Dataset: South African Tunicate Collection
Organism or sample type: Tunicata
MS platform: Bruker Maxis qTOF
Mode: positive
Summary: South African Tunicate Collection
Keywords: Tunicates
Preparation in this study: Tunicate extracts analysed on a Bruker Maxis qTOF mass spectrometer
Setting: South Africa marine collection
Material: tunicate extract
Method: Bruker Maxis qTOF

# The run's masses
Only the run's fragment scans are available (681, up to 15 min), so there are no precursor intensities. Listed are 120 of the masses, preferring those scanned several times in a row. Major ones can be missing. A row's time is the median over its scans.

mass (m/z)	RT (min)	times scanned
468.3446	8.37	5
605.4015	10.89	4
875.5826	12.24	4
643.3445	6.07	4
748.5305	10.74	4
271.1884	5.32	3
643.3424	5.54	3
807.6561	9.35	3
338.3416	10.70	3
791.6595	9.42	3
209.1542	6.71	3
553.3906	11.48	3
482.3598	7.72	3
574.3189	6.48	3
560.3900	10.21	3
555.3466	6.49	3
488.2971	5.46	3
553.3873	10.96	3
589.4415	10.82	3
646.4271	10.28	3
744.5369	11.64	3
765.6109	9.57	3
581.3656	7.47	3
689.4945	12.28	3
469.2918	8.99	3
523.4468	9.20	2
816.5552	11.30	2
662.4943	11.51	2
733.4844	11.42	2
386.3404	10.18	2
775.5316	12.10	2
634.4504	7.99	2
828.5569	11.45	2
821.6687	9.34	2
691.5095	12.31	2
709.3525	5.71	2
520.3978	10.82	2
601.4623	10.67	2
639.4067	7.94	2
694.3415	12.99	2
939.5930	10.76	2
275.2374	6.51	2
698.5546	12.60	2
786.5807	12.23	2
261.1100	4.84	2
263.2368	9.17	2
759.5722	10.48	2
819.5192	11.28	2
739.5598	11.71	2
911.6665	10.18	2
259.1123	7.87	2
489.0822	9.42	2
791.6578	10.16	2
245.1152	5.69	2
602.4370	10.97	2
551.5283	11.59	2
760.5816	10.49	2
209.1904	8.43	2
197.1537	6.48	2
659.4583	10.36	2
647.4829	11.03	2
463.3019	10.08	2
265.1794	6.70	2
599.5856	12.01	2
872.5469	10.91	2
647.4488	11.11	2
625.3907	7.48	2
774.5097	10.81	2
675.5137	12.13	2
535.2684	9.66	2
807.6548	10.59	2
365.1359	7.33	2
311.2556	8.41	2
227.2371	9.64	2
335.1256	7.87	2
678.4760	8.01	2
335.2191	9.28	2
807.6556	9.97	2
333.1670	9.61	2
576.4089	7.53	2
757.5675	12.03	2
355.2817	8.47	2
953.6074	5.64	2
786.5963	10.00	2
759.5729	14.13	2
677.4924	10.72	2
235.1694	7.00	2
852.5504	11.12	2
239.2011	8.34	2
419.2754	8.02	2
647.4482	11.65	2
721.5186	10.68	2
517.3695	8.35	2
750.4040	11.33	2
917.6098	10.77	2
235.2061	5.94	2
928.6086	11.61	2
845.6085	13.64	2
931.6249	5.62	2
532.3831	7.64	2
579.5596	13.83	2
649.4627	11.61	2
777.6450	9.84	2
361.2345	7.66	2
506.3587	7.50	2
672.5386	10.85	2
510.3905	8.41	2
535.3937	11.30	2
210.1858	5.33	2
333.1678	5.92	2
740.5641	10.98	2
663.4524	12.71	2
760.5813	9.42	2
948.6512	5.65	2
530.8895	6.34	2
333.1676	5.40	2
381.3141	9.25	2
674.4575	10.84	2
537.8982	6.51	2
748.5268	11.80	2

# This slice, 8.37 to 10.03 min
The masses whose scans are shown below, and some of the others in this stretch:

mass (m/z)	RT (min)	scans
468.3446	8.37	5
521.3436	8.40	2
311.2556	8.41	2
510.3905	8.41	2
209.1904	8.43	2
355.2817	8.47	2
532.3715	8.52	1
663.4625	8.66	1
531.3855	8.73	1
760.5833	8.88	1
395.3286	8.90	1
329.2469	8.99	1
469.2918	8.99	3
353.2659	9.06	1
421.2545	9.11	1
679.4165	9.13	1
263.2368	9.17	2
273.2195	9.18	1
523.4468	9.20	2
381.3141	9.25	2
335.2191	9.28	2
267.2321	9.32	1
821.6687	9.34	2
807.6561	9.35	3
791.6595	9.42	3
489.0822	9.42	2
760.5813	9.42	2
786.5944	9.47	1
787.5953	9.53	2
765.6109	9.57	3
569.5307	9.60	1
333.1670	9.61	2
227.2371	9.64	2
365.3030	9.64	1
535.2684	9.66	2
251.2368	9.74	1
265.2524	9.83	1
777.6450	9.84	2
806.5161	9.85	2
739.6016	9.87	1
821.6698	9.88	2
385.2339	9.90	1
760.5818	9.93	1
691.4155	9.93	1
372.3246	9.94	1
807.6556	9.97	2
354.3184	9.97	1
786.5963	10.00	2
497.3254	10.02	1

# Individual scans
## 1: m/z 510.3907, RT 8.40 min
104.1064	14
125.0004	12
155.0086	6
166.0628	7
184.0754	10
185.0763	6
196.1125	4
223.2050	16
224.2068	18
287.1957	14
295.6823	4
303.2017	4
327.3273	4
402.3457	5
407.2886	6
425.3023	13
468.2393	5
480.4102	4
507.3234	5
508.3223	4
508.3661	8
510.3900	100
Ion formula probably C26H57NO6P+.

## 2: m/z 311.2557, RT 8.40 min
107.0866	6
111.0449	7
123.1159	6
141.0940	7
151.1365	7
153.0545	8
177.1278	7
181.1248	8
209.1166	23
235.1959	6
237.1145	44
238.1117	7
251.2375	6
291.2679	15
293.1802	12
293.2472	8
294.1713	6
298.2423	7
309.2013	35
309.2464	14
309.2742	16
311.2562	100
Precursor loses H2O to 293.2472. Small ions: 107.0866 C8H11+.

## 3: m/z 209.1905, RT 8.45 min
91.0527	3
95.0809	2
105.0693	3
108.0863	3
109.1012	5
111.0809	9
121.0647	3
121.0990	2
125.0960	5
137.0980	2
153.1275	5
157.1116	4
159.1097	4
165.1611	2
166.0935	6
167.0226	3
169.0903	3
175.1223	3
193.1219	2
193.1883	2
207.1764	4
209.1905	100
Ion formula probably C14H25O+.

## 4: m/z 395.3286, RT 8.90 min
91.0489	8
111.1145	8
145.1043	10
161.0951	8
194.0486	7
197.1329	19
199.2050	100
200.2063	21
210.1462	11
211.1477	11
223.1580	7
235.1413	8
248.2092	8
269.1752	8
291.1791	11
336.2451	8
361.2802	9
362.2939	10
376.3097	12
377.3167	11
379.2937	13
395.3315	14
Precursor loses H2O to 377.3167. Tentative formulas, best first: C23H43N2O3+ 0.69. Top candidate: [M+H]+ of C23H42N2O3. Under C23H43N2O3+: peaks explained: 379.2937 C22H39N2O3+, 377.3167 C23H41N2O2+, 211.1477 C16H19+, 199.2050 C13H27O+, 197.1329 C15H17+, 161.0951 C11H13O+.

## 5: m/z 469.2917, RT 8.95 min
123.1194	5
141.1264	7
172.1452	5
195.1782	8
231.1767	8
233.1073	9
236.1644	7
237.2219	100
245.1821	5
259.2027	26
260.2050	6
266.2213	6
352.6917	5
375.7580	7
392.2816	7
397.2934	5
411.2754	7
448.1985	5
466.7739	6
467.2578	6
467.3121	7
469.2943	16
Tentative formulas, best first: C24H41N2O7+ 0.11.

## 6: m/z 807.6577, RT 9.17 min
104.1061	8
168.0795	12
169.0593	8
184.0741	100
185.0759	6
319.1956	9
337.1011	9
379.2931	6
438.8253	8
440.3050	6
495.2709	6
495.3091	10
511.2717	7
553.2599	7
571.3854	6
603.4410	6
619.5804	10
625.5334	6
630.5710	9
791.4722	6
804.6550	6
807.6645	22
Composition C44H92N2O8P+; not identified further.
Peak formulas, by exact mass: 104.1061: C5H14NO+; 168.0795: C5H15NO3P+; 184.0741: C5H15NO4P+; 495.3091: C24H48O8P+; 619.5804: C37H80O4P+ (loss of C7H12N2O4); 625.5334: C33H74N2O6P+ (loss of C11H18O2); 807.6645: precursor

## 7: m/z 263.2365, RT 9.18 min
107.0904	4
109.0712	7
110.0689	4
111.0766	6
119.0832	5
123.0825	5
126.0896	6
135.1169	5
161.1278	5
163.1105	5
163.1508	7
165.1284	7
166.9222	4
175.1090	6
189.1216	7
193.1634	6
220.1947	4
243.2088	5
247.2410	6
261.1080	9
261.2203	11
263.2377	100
Composition C18H31O+; not identified further.

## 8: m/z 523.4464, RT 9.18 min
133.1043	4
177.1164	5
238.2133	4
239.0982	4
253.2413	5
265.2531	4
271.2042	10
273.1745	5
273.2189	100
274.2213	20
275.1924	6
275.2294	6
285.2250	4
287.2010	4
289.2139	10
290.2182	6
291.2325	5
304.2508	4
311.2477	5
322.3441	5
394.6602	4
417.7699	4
Tentative formulas, best first: C31H59N2O4+ 0.46.

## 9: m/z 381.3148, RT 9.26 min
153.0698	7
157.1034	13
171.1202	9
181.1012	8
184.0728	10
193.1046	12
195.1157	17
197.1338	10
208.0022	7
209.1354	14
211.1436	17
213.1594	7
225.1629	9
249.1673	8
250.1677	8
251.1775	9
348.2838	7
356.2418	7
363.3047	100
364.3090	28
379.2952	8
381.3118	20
Ion formula probably C27H41O+.
Possible structures for C27H40O [M+H]+ (probability): CC(=CCCC(C)C1CCC2C3=CC=C4CCCCC4(C)C3=CCC21C)CO 0.14; CC(C)CC=CC(C)C1CCC2C3=CC=C4CC(O)CCC4(C)C3=CCC21C 0.09; CC(CO)CC=CC(C)C1CCC2C3=CC=C4CCCCC4(C)C3=CCC21C 0.08; CCC(C)C=CC(C)C1CCC2C3=CC=C4CC(O)CCC4(C)C3=CCC21C 0.06; none of these 0.63
Peak formulas, by exact mass: 153.0698: C12H9+; 181.1012: C14H13+; 195.1157: C15H15+ (loss of C12H26O); 197.1338: C15H17+ (loss of C12H24O); 225.1629: C17H21+ (loss of C10H20O); 363.3047: C27H39+ (loss of H2O); 381.3118: precursor

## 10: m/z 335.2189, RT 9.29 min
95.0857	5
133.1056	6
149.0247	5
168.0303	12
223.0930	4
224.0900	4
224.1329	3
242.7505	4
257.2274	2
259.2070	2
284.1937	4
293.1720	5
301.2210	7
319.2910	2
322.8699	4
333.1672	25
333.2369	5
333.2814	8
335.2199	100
Ion formula probably C18H32NaO4+. Another ion of the same compound would help confirm this.

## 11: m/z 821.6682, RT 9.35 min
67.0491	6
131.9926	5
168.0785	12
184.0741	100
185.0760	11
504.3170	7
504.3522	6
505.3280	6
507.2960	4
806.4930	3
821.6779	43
Ion formula probably C45H94N2O8P+.
Peak formulas, by exact mass: 131.9926: C3H2NO5+; 168.0785: C5H15NO3P+; 184.0741: C5H15NO4P+; 821.6779: precursor

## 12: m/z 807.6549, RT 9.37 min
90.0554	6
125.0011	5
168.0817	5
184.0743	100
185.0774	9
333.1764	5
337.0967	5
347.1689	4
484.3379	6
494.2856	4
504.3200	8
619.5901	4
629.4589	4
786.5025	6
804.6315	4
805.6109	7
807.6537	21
Ion formula probably C44H92N2O8P+.
Peak formulas, by exact mass: 90.0554: C3H8NO2+; 125.0011: C2H6O4P+; 168.0817: C12H10N+; 184.0743: C5H15NO4P+; 484.3379: C23H51NO7P+; 807.6537: precursor

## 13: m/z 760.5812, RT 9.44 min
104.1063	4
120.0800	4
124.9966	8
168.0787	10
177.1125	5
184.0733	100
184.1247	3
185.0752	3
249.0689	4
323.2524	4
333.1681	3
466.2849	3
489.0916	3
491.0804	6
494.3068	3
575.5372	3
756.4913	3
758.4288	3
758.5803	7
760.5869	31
Fragments are those of a phosphatidylcholine. Mass fits PC 34:1, C42H82NO8P, as [M+H]+. Only the total of carbons and double bonds is known.
Peak formulas, by exact mass: 104.1063: C5H14NO+; 120.0800: C8H10N+; 168.0787: C5H15NO3P+; 184.0733: C5H15NO4P+; 760.5869: precursor

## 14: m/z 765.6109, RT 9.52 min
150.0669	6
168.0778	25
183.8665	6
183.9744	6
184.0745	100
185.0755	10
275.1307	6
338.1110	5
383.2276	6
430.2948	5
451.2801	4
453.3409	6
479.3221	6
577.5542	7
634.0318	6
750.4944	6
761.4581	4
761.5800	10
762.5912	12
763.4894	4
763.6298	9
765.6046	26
Ion formula probably C41H86N2O8P+.
Peak formulas, by exact mass: 168.0778: C5H15NO3P+; 184.0745: C5H15NO4P+; 430.2948: C19H45NO7P+; 451.2801: C22H44O7P+; 479.3221: C23H48N2O6P+; 577.5542: C38H73O3+; 765.6046: precursor

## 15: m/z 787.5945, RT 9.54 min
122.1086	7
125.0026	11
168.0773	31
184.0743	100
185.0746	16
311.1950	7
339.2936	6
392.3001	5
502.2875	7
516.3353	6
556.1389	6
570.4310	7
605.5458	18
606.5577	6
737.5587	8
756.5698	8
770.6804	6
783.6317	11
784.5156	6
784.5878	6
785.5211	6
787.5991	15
Ion formula probably C41H85N2NaO8P+. Another ion of the same compound would help confirm this.
Peak formulas, by exact mass: 502.2875: C23H46NNaO7P+; 787.5991: precursor

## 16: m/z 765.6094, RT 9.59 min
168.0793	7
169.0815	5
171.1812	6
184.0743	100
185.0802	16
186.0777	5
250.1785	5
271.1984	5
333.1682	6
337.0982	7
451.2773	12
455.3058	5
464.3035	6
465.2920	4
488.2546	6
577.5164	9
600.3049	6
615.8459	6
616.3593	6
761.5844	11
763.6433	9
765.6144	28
A weak lead: PC 33:0, C41H82NO8P, [M+NH4]+.
Peak formulas, by exact mass: 168.0793: C5H15NO3P+; 169.0815: C4H13N2O5+; 184.0743: C5H15NO4P+; 765.6144: precursor

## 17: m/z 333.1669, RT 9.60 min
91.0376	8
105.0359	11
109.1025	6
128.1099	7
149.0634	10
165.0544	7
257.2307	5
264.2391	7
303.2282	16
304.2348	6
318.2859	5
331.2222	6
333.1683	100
Ion formula probably C17H26NaO5+.

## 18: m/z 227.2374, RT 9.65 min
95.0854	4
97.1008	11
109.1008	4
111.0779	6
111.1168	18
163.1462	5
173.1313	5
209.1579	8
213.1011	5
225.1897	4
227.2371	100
Ion formula probably C15H31O+.
Peak formulas, by exact mass: 95.0854: C7H11+; 97.1008: C7H13+ (loss of C8H18O); 109.1008: C8H13+; 111.1168: C8H15+ (loss of C7H16O); 227.2371: precursor

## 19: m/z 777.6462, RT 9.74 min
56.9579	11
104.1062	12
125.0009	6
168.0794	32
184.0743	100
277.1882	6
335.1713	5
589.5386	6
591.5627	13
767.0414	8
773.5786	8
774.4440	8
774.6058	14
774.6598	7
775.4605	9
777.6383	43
Likely the lipid SM 38:0;O3 (C43H89N2O7P, [M+H]+).
Peak formulas, by exact mass: 104.1062: C5H14NO+; 125.0009: C2H6O4P+; 168.0794: C5H15NO3P+; 184.0743: C5H15NO4P+; 335.1713: C14H28N2O5P+; 591.5627: C34H76N2O3P+ (loss of C9H14O4)

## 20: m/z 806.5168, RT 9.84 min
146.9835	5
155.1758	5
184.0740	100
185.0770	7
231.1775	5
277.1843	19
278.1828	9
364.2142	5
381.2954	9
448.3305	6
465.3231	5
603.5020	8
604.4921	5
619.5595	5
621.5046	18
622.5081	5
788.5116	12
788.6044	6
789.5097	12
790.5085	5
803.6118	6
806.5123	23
A weak lead: PS 35:2;O2, C41H76NO12P, [M+H]+.
Peak formulas, by exact mass: 146.9835: C4H4O4P+; 184.0740: C5H15NO4P+; 364.2142: C20H30NO5+; 448.3305: C23H46NO7+; 465.3231: C27H45O6+; 603.5020: C38H67O5+; 621.5046: C38H70O4P+ (loss of C3H7NO8); 788.5116: C41H75NO11P+ (loss of H2O); 806.5123: precursor

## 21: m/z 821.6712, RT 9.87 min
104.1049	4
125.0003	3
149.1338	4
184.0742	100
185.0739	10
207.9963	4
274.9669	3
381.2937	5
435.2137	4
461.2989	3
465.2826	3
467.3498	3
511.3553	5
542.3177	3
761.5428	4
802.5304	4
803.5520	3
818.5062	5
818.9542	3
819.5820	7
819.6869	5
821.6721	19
Likely formula C45H93N2O8P ([M+H]+, ion C45H94N2O8P+). Class: Glycerophospholipids.
Peak formulas, by exact mass: 149.1338: C11H17+; 184.0742: C5H15NO4P+; 511.3553: C24H52N2O7P+; 821.6721: precursor

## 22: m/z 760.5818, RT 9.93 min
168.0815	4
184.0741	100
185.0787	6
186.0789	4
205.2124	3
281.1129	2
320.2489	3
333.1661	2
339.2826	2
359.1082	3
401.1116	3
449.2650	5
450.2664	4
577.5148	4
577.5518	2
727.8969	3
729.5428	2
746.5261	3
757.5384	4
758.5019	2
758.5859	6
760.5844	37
Fragments are those of a phosphatidylcholine. Mass fits PC 34:1, C42H82NO8P, as [M+H]+. Only the total of carbons and double bonds is known.
Peak formulas, by exact mass: 184.0741: C5H15NO4P+; 449.2650: C22H42O7P+; 760.5844: precursor

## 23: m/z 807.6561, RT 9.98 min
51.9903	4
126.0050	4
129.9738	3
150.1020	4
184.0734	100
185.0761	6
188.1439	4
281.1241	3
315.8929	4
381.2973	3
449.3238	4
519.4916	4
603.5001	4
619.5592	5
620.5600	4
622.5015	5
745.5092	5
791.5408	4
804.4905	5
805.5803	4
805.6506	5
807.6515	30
Ion formula probably C44H92N2O8P+. Class: Glycerophospholipids.
Peak formulas, by exact mass: 184.0734: C5H15NO4P+; 807.6515: precursor

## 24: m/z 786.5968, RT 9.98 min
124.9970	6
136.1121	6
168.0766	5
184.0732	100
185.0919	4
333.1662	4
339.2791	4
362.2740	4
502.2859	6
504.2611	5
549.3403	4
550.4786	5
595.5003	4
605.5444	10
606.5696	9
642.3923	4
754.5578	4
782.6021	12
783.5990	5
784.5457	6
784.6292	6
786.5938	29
Fragments are those of a phosphatidylcholine. Mass fits PC 36:2, C44H84NO8P, as [M+H]+.
Peak formulas, by exact mass: 136.1121: C9H14N+; 184.0732: C5H15NO4P+; 786.5938: precursor

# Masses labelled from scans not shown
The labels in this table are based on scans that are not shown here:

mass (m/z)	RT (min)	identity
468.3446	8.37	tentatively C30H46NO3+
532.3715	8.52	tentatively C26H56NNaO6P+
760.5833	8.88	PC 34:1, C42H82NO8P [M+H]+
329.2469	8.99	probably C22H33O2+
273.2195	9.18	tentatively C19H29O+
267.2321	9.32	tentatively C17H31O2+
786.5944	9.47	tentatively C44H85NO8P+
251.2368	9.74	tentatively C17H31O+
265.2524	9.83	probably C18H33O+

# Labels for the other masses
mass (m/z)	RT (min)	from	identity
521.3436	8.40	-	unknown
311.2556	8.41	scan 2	unknown
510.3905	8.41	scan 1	tentatively C26H57NO6P+
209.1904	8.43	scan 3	tentatively C14H25O+
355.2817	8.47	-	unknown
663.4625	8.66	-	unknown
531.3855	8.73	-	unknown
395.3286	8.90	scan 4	unknown
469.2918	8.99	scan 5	unknown
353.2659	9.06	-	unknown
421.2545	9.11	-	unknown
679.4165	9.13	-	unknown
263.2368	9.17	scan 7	probably C18H31O+
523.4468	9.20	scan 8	unknown
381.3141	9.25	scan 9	tentatively C27H41O+
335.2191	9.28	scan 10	tentatively C18H32NaO4+
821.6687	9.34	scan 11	tentatively C45H94N2O8P+
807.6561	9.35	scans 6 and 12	C44H92N2O8P+
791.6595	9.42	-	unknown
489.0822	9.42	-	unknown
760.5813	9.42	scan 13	PC 34:1, C42H82NO8P [M+H]+
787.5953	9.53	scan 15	tentatively C41H85N2NaO8P+
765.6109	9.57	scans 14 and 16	tentatively PC 33:0, C41H82NO8P [M+NH4]+
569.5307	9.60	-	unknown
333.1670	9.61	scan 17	tentatively C17H26NaO5+
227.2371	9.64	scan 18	tentatively C15H31O+
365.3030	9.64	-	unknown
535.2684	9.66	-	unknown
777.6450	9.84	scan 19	likely SM 38:0;O3, C43H89N2O7P [M+H]+
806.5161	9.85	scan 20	tentatively PS 35:2;O2, C41H76NO12P [M+H]+
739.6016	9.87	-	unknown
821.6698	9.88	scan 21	probably C45H93N2O8P [M+H]+
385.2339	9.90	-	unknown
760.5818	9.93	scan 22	PC 34:1, C42H82NO8P [M+H]+
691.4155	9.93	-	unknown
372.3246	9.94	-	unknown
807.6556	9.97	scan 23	tentatively C44H92N2O8P+
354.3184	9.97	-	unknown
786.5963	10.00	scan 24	PC 36:2, C44H84NO8P [M+H]+
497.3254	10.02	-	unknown